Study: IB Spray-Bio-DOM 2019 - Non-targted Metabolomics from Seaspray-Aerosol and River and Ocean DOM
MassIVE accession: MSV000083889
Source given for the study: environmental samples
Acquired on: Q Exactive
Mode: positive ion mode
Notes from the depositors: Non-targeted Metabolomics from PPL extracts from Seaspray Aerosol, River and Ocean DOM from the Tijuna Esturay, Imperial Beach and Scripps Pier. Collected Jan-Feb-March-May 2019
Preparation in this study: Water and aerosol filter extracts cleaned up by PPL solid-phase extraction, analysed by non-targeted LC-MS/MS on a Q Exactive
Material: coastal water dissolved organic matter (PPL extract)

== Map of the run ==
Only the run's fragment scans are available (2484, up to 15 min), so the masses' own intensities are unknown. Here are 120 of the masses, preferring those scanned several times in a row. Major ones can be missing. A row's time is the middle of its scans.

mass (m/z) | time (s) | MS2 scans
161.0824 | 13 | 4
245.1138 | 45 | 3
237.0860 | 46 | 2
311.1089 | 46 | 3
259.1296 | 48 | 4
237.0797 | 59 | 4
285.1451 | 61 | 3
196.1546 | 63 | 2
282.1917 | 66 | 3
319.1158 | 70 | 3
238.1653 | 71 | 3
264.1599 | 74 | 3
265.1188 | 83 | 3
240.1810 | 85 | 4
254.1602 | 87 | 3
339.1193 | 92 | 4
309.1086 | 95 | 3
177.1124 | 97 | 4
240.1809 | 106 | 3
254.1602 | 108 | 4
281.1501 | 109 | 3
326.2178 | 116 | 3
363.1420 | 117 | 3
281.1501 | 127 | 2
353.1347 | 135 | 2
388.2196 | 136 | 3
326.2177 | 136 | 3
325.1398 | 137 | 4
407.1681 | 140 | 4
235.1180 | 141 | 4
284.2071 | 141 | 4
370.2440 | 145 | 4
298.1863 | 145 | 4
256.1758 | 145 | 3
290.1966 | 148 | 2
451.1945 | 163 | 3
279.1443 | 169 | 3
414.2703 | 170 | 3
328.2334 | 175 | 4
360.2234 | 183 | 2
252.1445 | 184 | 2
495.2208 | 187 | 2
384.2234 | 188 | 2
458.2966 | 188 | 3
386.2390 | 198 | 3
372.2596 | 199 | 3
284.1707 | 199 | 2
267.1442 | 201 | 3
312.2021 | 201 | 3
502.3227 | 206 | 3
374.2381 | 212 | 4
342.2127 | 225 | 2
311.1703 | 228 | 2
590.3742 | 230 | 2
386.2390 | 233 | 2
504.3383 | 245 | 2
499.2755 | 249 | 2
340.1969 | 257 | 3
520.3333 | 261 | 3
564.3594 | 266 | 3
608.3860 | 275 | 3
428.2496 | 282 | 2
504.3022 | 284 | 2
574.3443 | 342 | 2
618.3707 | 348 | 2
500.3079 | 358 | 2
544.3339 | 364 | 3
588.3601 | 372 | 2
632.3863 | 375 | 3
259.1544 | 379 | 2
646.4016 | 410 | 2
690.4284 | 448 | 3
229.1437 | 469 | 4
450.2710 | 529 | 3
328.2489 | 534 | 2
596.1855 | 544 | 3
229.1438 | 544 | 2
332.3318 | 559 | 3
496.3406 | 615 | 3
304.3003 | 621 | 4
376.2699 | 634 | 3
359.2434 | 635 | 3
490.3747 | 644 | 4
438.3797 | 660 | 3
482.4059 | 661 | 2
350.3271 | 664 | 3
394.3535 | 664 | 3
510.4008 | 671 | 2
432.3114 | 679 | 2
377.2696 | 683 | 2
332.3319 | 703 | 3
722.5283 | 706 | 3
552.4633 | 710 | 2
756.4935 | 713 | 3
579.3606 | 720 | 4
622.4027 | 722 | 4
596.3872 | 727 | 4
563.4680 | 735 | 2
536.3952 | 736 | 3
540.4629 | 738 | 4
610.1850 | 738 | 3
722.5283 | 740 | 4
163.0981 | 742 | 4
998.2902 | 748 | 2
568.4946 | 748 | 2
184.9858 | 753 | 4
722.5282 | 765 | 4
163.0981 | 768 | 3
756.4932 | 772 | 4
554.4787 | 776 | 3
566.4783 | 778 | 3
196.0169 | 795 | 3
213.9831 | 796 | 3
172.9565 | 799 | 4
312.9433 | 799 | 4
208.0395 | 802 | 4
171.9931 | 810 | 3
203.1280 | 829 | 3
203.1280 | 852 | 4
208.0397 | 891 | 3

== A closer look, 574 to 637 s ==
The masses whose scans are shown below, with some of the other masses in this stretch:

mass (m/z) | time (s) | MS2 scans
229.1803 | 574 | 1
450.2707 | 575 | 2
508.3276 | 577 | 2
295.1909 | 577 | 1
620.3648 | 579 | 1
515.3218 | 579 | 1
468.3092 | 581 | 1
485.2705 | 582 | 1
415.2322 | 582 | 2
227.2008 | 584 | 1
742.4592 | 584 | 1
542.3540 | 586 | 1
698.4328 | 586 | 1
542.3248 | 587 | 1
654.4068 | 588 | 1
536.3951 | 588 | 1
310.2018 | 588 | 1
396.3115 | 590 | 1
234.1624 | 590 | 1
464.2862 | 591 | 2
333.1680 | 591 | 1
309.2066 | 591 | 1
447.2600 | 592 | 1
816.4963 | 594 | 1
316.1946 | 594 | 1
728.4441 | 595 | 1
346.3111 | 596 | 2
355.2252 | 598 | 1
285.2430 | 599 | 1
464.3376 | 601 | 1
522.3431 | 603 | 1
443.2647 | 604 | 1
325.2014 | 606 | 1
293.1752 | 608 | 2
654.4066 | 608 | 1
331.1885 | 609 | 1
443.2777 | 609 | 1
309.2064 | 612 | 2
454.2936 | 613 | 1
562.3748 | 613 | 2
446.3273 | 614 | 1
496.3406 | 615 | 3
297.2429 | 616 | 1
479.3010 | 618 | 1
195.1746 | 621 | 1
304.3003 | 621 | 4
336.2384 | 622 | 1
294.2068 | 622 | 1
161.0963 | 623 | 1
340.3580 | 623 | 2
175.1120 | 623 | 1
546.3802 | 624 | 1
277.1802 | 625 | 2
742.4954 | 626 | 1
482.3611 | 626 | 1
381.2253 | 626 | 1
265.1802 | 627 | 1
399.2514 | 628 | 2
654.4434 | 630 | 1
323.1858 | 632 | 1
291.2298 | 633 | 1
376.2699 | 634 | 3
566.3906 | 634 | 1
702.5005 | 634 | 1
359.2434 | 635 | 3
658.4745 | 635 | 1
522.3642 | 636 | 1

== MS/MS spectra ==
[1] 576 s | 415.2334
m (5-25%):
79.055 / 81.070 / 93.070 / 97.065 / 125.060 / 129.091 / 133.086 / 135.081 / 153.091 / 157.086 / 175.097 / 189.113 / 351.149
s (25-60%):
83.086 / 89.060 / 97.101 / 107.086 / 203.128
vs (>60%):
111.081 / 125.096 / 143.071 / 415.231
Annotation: Best ion formula, uncertain: C21H35O8+. (p = 0.58).
Peak assignments:
- m/z 415.231 C21H35O8+ precursor
- m/z 203.128 C10H19O4+
- m/z 189.113 C9H17O4+
- m/z 175.097 C8H15O4+
- m/z 157.086 C8H13O3+
- m/z 153.091 C9H13O2+
- m/z 143.071 C7H11O3+
- m/z 135.081 C9H11O+
- m/z 129.091 C7H13O2+
- m/z 125.096 C8H13O+
- m/z 125.060 C7H9O2+
- m/z 111.081 C7H11O+
- m/z 107.086 C8H11+
- m/z 97.101 C7H13+
- m/z 97.065 C6H9O+
- m/z 93.070 C7H9+
- m/z 89.060 C4H9O2+
- m/z 83.086 C6H11+
- m/z 81.070 C6H9+
- m/z 79.055 C6H7+

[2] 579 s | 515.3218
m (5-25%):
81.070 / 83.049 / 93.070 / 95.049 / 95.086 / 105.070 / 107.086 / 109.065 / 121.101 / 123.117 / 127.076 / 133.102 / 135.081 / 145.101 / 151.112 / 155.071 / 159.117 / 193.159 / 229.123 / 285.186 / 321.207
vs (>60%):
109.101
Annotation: Likely formula C27H46O9 ([M+H]+, ion C27H47O9+). This ion alone may not settle the call. (p = 0.77).
Peak assignments:
- m/z 321.207 C19H29O4+
- m/z 229.123 C15H17O2+
- m/z 193.159 C13H21O+
- m/z 159.117 C12H15+
- m/z 155.071 C8H11O3+
- m/z 151.112 C10H15O+
- m/z 145.101 C11H13+
- m/z 135.081 C9H11O+
- m/z 127.076 C7H11O2+
- m/z 123.117 C9H15+
- m/z 121.101 C9H13+
- m/z 109.101 C8H13+
- m/z 109.065 C7H9O+
- m/z 107.086 C8H11+
- m/z 105.070 C8H9+
- m/z 95.086 C7H11+
- m/z 95.049 C6H7O+
- m/z 93.070 C7H9+
- m/z 83.049 C5H7O+
- m/z 81.070 C6H9+

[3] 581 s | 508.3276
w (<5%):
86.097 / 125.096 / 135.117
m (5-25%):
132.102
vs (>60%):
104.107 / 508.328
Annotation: Tentatively CCC=CCC=CCC=CCC=CCC=CCC(=O)OCC(O)COC(OCC[N+](C)(C)C)C(=O)[O-] or a related isomer (C28H45NO7, [M+H]+). (p = 0.70).
Peak assignments:
- m/z 508.328 C28H46NO7+ precursor
- m/z 132.102 C6H14NO2+
- m/z 104.107 C5H14NO+

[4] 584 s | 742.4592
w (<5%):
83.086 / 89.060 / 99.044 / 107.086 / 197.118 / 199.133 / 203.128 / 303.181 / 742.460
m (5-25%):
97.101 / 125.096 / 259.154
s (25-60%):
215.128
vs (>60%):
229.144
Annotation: Likely formula C35H64O15 ([M+NH4]+, ion C35H68NO15+). (p = 0.90).
Ranked candidates for C35H64O15 [M+NH4]+:
- O=C(O)CCCCCCCCC(=O)OCCOCCOCCOCCOCCOCCOCCOCCOC(=O)CCCCCCCC(=O)O (in silico), p=13%
- something else, p=87%
Peak assignments:
- m/z 742.460 C35H68NO15+ precursor
- m/z 259.154 C13H23O5+
- m/z 229.144 C12H21O4+
- m/z 215.128 C11H19O4+
- m/z 197.118 C11H17O3+
- m/z 125.096 C8H13O+
- m/z 97.101 C7H13+

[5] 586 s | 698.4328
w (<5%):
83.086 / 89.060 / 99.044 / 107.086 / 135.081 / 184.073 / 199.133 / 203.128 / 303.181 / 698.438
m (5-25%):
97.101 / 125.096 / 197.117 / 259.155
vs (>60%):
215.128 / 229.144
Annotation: Likely formula C33H60O14 ([M+NH4]+, ion C33H64NO14+). (p = 0.94). Likely class: Carboxylic acids and derivatives.
Ranked candidates for C33H60O14 [M+NH4]+:
- O=C(O)CCCCCCCCC(=O)OCCOCCOCCOCCOCCOCCOCCOC(=O)CCCCCCCC(=O)O (in silico), p=21%
- something else, p=79%
Peak assignments:
- m/z 698.438 C33H64NO14+ precursor
- m/z 259.155 C13H23O5+
- m/z 229.144 C12H21O4+
- m/z 215.128 C11H19O4+
- m/z 197.117 C11H17O3+
- m/z 125.096 C8H13O+
- m/z 107.086 C8H11+
- m/z 97.101 C7H13+

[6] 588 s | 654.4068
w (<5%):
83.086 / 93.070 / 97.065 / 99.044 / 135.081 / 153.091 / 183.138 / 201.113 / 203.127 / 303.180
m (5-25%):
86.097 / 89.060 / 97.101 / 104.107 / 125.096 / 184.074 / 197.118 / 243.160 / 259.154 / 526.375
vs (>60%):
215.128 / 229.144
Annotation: Likely formula C31H56O13 ([M+NH4]+, ion C31H60NO13+). (p = 0.94).
Ranked candidates for C31H56O13 [M+NH4]+:
- O=C(O)CCCCCCCCC(=O)OCCOCCOCCOCCOCCOCCOC(=O)CCCCCCCC(=O)O (in silico), p=22%
- something else, p=78%
Peak assignments:
- m/z 526.375 C29H52NO7+
- m/z 303.180 C15H27O6+
- m/z 259.154 C13H23O5+
- m/z 243.160 C13H23O4+
- m/z 229.144 C12H21O4+
- m/z 215.128 C11H19O4+
- m/z 203.127 C10H19O4+
- m/z 201.113 C10H17O4+
- m/z 197.118 C11H17O3+
- m/z 183.138 C11H19O2+
- m/z 153.091 C9H13O2+
- m/z 125.096 C8H13O+
- m/z 99.044 C5H7O2+
- m/z 97.101 C7H13+
- m/z 93.070 C7H9+
- m/z 89.060 C4H9O2+

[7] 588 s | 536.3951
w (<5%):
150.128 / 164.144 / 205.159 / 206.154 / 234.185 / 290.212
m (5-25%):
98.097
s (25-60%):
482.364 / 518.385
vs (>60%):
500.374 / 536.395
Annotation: The ion is C31H54NO6+. (p = 0.99).
Peak assignments:
- m/z 536.395 C31H54NO6+ precursor
- m/z 518.385 C31H52NO5+ loss of H2O
- m/z 500.374 C31H50NO4+ loss of 2 H2O
- m/z 482.364 C31H48NO3+ loss of 3 H2O
- m/z 206.154 C13H20NO+
- m/z 98.097 C6H12N+

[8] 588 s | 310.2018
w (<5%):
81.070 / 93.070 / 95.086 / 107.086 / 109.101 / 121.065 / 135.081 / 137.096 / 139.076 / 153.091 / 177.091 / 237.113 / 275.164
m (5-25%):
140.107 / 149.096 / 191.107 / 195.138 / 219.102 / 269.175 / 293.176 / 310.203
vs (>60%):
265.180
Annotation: The ion is C17H28NO4+. (p = 0.99).
Peak assignments:
- m/z 310.203 C17H28NO4+ precursor
- m/z 293.176 C17H25O4+ loss of NH3
- m/z 275.164 C17H23O3+ loss of H2O + NH3
- m/z 269.175 C15H25O4+ loss of C2H3N
- m/z 265.180 C16H25O3+ loss of CH3NO
- m/z 237.113 C13H17O4+ loss of C4H11N
- m/z 195.138 C12H19O2+
- m/z 191.107 C12H15O2+
- m/z 149.096 C10H13O+
- m/z 137.096 C9H13O+
- m/z 121.065 C8H9O+
- m/z 109.101 C8H13+
- m/z 81.070 C6H9+

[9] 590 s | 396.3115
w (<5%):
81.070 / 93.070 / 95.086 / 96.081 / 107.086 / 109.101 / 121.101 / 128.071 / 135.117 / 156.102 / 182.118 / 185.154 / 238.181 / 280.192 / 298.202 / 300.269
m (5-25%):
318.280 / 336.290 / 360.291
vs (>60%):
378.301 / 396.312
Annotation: The ion is C23H42NO4+. (p = 1.00).
Peak assignments:
- m/z 396.312 C23H42NO4+ precursor
- m/z 378.301 C23H40NO3+ loss of H2O
- m/z 360.291 C23H38NO2+ loss of 2 H2O
- m/z 336.290 C21H38NO2+ loss of C2H4O2
- m/z 318.280 C21H36NO+ loss of C2H6O3
- m/z 298.202 C16H28NO4+ loss of C7H14
- m/z 185.154 C11H21O2+
- m/z 128.071 C6H10NO2+
- m/z 95.086 C7H11+
- m/z 81.070 C6H9+

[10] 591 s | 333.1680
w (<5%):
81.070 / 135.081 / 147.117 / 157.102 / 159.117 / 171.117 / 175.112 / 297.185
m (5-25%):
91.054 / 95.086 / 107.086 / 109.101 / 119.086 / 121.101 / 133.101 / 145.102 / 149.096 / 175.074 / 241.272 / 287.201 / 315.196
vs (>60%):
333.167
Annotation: The ion is C17H26NaO5+. This ion alone may not settle the call. (p = 0.93).
Peak assignments:
- m/z 333.167 C17H26NaO5+ precursor
- m/z 175.112 C12H15O+
- m/z 175.074 C9H12NaO2+
- m/z 171.117 C13H15+
- m/z 159.117 C12H15+
- m/z 157.102 C12H13+
- m/z 149.096 C10H13O+
- m/z 147.117 C11H15+
- m/z 145.102 C11H13+
- m/z 135.081 C9H11O+
- m/z 121.101 C9H13+
- m/z 119.086 C9H11+
- m/z 109.101 C8H13+
- m/z 107.086 C8H11+
- m/z 95.086 C7H11+
- m/z 91.054 C7H7+
- m/z 81.070 C6H9+

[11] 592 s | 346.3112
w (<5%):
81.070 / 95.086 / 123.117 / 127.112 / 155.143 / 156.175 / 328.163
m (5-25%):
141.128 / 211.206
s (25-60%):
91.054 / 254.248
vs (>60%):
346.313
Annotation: Likely formula C23H40NO ([M]+, ion C23H40NO+). (p = 0.88). Likely class: Benzene and substituted derivatives.
Ranked candidates for C23H40NO [M]+:
- CC(=O)CCCCCCCCCCCC[N+](C)(C)Cc1ccccc1, p=6%
- CCCCCCCCCCCC(=O)CC[N+](C)(C)Cc1ccccc1 (in silico), p=4%
- CCCCCCCCC(=O)CCCCC[N+](C)(C)Cc1ccccc1 (in silico), p=3%
- something else, p=87%
Peak assignments:
- m/z 346.313 C23H40NO+ precursor
- m/z 254.248 C16H32NO+ loss of C7H8
- m/z 211.206 C14H27O+
- m/z 155.143 C10H19O+
- m/z 141.128 C9H17O+
- m/z 127.112 C8H15O+
- m/z 91.054 C7H7+
- m/z 81.070 C6H9+

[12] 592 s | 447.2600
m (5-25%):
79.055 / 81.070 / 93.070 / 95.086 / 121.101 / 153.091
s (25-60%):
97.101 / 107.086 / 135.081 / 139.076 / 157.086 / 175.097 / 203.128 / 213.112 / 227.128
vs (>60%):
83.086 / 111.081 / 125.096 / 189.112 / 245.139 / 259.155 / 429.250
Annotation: Likely formula C22H38O9 ([M+H]+, ion C22H39O9+). (p = 0.99).
Peak assignments:
- m/z 429.250 C22H37O8+ loss of H2O
- m/z 259.155 C13H23O5+
- m/z 245.139 C12H21O5+
- m/z 227.128 C12H19O4+
- m/z 213.112 C11H17O4+
- m/z 203.128 C10H19O4+
- m/z 189.112 C9H17O4+
- m/z 175.097 C8H15O4+
- m/z 157.086 C8H13O3+
- m/z 153.091 C9H13O2+
- m/z 139.076 C8H11O2+
- m/z 135.081 C9H11O+
- m/z 125.096 C8H13O+
- m/z 121.101 C9H13+
- m/z 111.081 C7H11O+
- m/z 107.086 C8H11+
- m/z 97.101 C7H13+
- m/z 95.086 C7H11+
- m/z 93.070 C7H9+
- m/z 83.086 C6H11+
- m/z 81.070 C6H9+
- m/z 79.055 C6H7+

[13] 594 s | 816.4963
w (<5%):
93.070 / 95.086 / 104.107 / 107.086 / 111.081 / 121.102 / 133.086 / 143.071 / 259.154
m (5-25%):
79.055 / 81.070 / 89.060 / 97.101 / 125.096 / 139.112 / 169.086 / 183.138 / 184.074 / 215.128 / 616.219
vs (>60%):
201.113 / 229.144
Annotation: Fragments with one fitting formula: 169.086 C9H13O3+, 139.112 C9H15O+, 125.096 C8H13O+, 97.101 C7H13+, 89.060 C4H9O2+, 81.070 C6H9+, 79.055 C6H7+.

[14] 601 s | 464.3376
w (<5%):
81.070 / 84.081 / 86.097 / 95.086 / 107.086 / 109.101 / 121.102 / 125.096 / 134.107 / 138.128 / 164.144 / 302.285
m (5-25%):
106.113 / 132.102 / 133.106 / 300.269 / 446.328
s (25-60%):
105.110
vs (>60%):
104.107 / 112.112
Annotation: Neutral losses: H2O to 446.328. Fragments with one fitting formula: 132.102 C6H14NO2+, 112.112 C7H14N+, 104.107 C5H14NO+.

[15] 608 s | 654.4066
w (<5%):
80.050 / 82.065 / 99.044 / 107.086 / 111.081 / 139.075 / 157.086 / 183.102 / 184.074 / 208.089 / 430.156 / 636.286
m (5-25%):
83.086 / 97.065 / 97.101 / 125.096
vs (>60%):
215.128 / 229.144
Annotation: Likely formula C31H56O13 ([M+NH4]+, ion C31H60NO13+). (p = 0.94).
Ranked candidates for C31H56O13 [M+NH4]+:
- O=C(O)CCCCCCCCC(=O)OCCOCCOCCOCCOCCOCCOC(=O)CCCCCCCC(=O)O (in silico), p=22%
- something else, p=78%
Peak assignments:
- m/z 229.144 C12H21O4+
- m/z 215.128 C11H19O4+
- m/z 125.096 C8H13O+
- m/z 111.081 C7H11O+
- m/z 97.101 C7H13+
- m/z 97.065 C6H9O+
- m/z 83.086 C6H11+

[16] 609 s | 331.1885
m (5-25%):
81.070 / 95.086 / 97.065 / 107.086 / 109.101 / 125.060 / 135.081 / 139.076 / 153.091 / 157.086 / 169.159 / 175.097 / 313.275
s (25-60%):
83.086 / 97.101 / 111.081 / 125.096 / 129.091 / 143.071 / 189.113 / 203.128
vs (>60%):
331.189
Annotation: The ion is C18H28NaO4+. This ion alone may not settle the call. (p = 0.94).
Peak assignments:
- m/z 331.189 C18H28NaO4+ precursor
- m/z 203.128 C10H19O4+
- m/z 189.113 C9H17O4+
- m/z 175.097 C8H15O4+
- m/z 169.159 C11H21O+
- m/z 157.086 C8H13O3+
- m/z 153.091 C9H13O2+
- m/z 143.071 C7H11O3+
- m/z 139.076 C8H11O2+
- m/z 135.081 C9H11O+
- m/z 129.091 C7H13O2+
- m/z 125.096 C8H13O+
- m/z 125.060 C7H9O2+
- m/z 111.081 C7H11O+
- m/z 109.101 C8H13+
- m/z 107.086 C8H11+
- m/z 97.101 C7H13+
- m/z 97.065 C6H9O+
- m/z 95.086 C7H11+
- m/z 83.086 C6H11+
- m/z 81.070 C6H9+

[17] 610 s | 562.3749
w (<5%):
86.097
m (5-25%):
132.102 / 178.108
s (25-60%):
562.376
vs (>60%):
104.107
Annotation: Tentatively LDGCC 22:6, CCC=CCC=CCC=CCC=CCC=CCC=CCCC(=O)OCC(O)COC(OCC[N+](C)(C)C)C(=O)[O-] or a related isomer (C32H51NO7, [M+H]+). (p = 0.67).
Peak assignments:
- m/z 562.376 C32H52NO7+ precursor
- m/z 178.108 C7H16NO4+
- m/z 132.102 C6H14NO2+
- m/z 104.107 C5H14NO+
- m/z 86.097 C5H12N+

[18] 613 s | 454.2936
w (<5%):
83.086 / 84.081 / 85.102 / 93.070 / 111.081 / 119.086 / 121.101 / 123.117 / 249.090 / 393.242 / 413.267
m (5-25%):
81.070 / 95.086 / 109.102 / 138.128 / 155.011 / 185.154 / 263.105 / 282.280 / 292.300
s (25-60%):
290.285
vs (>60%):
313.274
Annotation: [M+H]+ of LPE 16:0, C21H44NO7P (rule-based lipid annotation). Branching and the place of the chain on the backbone are not determined.
Peak assignments:
- m/z 313.274 C19H37O3+
- m/z 292.300 C20H38N+
- m/z 290.285 C20H36N+
- m/z 282.280 C18H36NO+
- m/z 249.090 C10H18O5P+
- m/z 185.154 C11H21O2+
- m/z 155.011 C3H8O5P+
- m/z 138.128 C9H16N+
- m/z 109.102 C8H13+
- m/z 95.086 C7H11+
- m/z 85.102 C6H13+
- m/z 83.086 C6H11+
- m/z 81.070 C6H9+

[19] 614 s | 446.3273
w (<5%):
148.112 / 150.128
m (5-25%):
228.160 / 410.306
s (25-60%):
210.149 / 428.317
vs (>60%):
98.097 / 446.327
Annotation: The ion is C27H44NO4+. (p = 1.00).
Peak assignments:
- m/z 446.327 C27H44NO4+ precursor
- m/z 428.317 C27H42NO3+ loss of H2O
- m/z 410.306 C27H40NO2+ loss of 2 H2O
- m/z 228.160 C12H22NO3+
- m/z 210.149 C12H20NO2+
- m/z 98.097 C6H12N+

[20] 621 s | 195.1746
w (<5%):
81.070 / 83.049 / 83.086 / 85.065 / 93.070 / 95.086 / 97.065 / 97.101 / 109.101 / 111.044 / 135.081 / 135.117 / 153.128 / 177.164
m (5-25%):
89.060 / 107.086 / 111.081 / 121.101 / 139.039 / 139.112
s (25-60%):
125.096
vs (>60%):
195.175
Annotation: Likely formula C13H22O ([M+H]+, ion C13H23O+). (p = 0.96).
Peak assignments:
- m/z 195.175 C13H23O+ precursor
- m/z 177.164 C13H21+ loss of H2O
- m/z 153.128 C10H17O+ loss of C3H6
- m/z 139.112 C9H15O+ loss of C4H8
- m/z 135.117 C10H15+ loss of C3H8O
- m/z 125.096 C8H13O+ loss of C5H10
- m/z 121.101 C9H13+ loss of C4H10O
- m/z 111.081 C7H11O+ loss of C6H12
- m/z 109.101 C8H13+ loss of C5H10O
- m/z 107.086 C8H11+ loss of C5H12O
- m/z 97.101 C7H13+ loss of C6H10O
- m/z 97.065 C6H9O+ loss of C7H14
- m/z 95.086 C7H11+
- m/z 93.070 C7H9+
- m/z 85.065 C5H9O+
- m/z 83.086 C6H11+
- m/z 83.049 C5H7O+
- m/z 81.070 C6H9+

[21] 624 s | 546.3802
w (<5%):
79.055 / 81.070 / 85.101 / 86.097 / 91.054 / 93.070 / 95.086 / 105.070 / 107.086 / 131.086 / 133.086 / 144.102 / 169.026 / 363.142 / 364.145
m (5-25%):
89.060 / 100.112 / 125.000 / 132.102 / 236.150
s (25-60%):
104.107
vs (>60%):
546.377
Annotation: Fragments are those of a lyso-DGTS or lyso-DGTA betaine lipid. Mass fits LDGTS 22:6, C32H51NO6, as [M+H]+. The chain is known only by its carbons and double bonds.
Peak assignments:
- m/z 546.377 C32H52NO6+ precursor
- m/z 236.150 C10H22NO5+
- m/z 144.102 C7H14NO2+
- m/z 132.102 C6H14NO2+
- m/z 131.086 C10H11+
- m/z 107.086 C8H11+
- m/z 105.070 C8H9+
- m/z 100.112 C6H14N+
- m/z 95.086 C7H11+
- m/z 93.070 C7H9+
- m/z 91.054 C7H7+
- m/z 85.101 C6H13+
- m/z 81.070 C6H9+
- m/z 79.055 C6H7+

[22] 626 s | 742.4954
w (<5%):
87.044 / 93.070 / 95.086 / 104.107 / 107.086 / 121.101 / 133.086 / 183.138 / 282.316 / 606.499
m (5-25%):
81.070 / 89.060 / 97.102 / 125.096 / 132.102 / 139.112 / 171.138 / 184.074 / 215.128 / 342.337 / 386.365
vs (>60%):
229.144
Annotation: Tentative formulas, best first: C36H72NO14+, score 0.66. Assuming C36H72NO14+: peaks explained: 342.337 C21H44NO2+, 229.144 C12H21O4+, 215.128 C11H19O4+, 183.138 C11H19O2+, 171.138 C10H19O2+, 139.112 C9H15O+, 125.096 C8H13O+, 107.086 C8H11+, 97.102 C7H13+, 89.060 C4H9O2+, 81.070 C6H9+.

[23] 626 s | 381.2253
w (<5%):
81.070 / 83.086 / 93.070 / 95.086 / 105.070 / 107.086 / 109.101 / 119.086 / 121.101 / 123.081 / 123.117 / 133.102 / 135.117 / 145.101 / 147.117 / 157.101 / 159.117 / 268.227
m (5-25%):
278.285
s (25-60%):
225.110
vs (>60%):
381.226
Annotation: Likely formula C19H34O6 ([M+Na]+, ion C19H34NaO6+). This ion alone may not settle the call. (p = 0.92).
Peak assignments:
- m/z 381.226 C19H34NaO6+ precursor
- m/z 225.110 C10H18NaO4+
- m/z 109.101 C8H13+
- m/z 107.086 C8H11+
- m/z 95.086 C7H11+
- m/z 81.070 C6H9+

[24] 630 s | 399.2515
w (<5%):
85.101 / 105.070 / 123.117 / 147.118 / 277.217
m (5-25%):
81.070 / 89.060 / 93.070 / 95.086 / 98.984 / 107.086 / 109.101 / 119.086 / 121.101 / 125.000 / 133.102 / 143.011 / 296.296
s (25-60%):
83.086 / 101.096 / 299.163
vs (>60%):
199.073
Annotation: Likely Tri(butoxyethyl)phosphate, CCCCOCCOP(=O)(OCCOCCCC)OCCOCCCC (C18H39O7P, [M+H]+). (p = 0.88). Likely class: Organic phosphoric acids and derivatives.
Ranked candidates for C18H39O7P [M+H]+:
- Tri(butoxyethyl)phosphate, CCCCOCCOP(=O)(OCCOCCCC)OCCOCCCC, p=88%
- something else, p=12%
Peak assignments:
- m/z 299.163 C12H28O6P+
- m/z 199.073 C6H16O5P+
- m/z 147.118 C11H15+
- m/z 143.011 C2H8O5P+
- m/z 125.000 C2H6O4P+
- m/z 123.117 C9H15+
- m/z 121.101 C9H13+
- m/z 119.086 C9H11+
- m/z 109.101 C8H13+
- m/z 107.086 C8H11+
- m/z 105.070 C8H9+
- m/z 101.096 C6H13O+
- m/z 98.984 H4O4P+
- m/z 95.086 C7H11+
- m/z 93.070 C7H9+
- m/z 89.060 C4H9O2+
- m/z 85.101 C6H13+
- m/z 83.086 C6H11+
- m/z 81.070 C6H9+

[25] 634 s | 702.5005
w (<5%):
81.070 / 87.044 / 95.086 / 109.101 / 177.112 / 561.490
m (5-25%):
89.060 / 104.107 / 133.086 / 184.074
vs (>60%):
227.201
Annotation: Tentatively CCCCCCCCCCCC(=O)OCCOCCOCCOCCOCCOCCOCCOCCOCCOCCOCCO or a related isomer (C34H68O13, [M+NH4]+). (p = 0.67). Likely class: Fatty Acyls.
Peak assignments:
- m/z 227.201 C14H27O2+
- m/z 95.086 C7H11+
- m/z 89.060 C4H9O2+

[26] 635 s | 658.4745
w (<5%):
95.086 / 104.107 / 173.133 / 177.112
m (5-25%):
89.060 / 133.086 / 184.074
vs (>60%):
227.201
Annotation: Likely CCCCCCCCCCCC(=O)OCCOCCOCCOCCOCCOCCOCCOCCOCCOCCO or a close isomer (C32H64O12, [M+NH4]+). (p = 0.74).
Peak assignments:
- m/z 227.201 C14H27O2+
- m/z 89.060 C4H9O2+

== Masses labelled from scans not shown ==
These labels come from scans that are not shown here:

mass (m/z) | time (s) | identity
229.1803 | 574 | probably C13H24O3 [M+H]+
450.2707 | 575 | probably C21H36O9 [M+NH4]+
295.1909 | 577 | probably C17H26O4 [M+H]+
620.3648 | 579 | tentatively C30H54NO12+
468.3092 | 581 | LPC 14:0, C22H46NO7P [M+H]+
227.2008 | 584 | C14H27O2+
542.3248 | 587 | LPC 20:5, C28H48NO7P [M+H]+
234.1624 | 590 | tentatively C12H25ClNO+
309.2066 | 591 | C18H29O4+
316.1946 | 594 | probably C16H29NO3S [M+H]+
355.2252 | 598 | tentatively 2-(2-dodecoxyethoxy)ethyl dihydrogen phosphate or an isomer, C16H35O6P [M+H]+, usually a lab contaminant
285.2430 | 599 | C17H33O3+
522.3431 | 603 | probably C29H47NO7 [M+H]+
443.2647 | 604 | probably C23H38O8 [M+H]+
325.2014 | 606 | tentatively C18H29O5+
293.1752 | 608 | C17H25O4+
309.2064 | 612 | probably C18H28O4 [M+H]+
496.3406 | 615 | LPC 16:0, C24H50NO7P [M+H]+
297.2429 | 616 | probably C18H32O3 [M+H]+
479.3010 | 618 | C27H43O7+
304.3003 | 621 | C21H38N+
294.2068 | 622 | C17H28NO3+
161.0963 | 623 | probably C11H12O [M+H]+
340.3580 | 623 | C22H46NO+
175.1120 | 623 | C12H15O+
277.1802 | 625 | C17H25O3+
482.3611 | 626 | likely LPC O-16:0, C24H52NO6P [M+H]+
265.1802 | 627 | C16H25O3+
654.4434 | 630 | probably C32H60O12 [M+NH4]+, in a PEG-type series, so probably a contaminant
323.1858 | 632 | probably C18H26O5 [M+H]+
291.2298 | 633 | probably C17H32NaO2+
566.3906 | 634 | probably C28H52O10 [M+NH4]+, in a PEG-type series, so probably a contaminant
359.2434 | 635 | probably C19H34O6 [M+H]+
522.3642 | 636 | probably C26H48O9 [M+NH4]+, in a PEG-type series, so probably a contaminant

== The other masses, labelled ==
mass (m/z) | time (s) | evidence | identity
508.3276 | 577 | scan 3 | tentatively CCC=CCC=CCC=CCC=CCC=CCC(=O)OCC(O)COC(OCC[N+](C)(C)C)C(=O)[O-] or an isomer, C28H45NO7 [M+H]+
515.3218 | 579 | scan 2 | probably C27H46O9 [M+H]+
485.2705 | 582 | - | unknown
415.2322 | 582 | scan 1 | tentatively C21H35O8+
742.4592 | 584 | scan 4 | probably C35H64O15 [M+NH4]+
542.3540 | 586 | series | likely a PEG-type polymer or detergent, in a series with steps of C2H4O
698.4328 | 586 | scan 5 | probably C33H60O14 [M+NH4]+
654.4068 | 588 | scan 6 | probably C31H56O13 [M+NH4]+
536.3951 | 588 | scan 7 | C31H54NO6+
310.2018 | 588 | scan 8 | C17H28NO4+
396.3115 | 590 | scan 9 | C23H42NO4+
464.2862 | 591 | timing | probably [M+NH4]+ of the molecule that gives 447.2600 (C22H38O9)
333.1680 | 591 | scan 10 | probably C17H26NaO5+
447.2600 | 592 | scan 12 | probably C22H38O9 [M+H]+
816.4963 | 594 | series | likely a PEG-type polymer or detergent, in a series with steps of C2H4O
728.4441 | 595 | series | likely a PEG-type polymer or detergent, in a series with steps of C2H4O
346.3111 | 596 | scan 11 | probably C23H40NO [M]+
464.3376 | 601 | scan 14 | unknown
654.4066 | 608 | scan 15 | probably C31H56O13 [M+NH4]+
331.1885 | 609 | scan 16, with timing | probably [M+Na]+ of the molecule that gives 309.2064 (C18H28O4)
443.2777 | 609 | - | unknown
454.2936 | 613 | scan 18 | LPE 16:0, C21H44NO7P [M+H]+
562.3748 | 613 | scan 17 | tentatively LDGCC 22:6 or an isomer, C32H51NO7 [M+H]+
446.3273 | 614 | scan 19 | C27H44NO4+
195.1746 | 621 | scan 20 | probably C13H22O [M+H]+
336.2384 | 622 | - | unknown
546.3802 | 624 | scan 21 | LDGTS 22:6, C32H51NO6 [M+H]+
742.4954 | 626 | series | likely a PEG-type polymer or detergent, in a series with steps of C2H4O
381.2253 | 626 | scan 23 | probably C19H34O6 [M+Na]+
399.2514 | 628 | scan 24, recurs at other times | likely Tri(butoxyethyl)phosphate, C18H39O7P [M+H]+, usually a lab contaminant (perhaps background, or a peak's tail)
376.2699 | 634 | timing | probably [M+NH4]+ of the molecule that gives 359.2434 (C19H34O6)
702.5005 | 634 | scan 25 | tentatively CCCCCCCCCCCC(=O)OCCOCCOCCOCCOCCOCCOCCOCCOCCOCCOCCO or an isomer, C34H68O13 [M+NH4]+, usually a lab contaminant
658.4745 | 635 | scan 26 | likely CCCCCCCCCCCC(=O)OCCOCCOCCOCCOCCOCCOCCOCCOCCOCCO or an isomer, C32H64O12 [M+NH4]+, usually a lab contaminant

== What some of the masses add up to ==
- At 592 s, 2 masses probably come from one molecule, C22H38O9: 447.2600 [M+H]+ and 464.2862 [M+NH4]+.
- At 612 s, 2 masses probably come from one molecule, C18H28O4: 309.2064 [M+H]+ and 331.1885 [M+Na]+.
- At 635 s, 2 masses probably come from one molecule, C19H34O6: 359.2434 [M+H]+ and 376.2699 [M+NH4]+.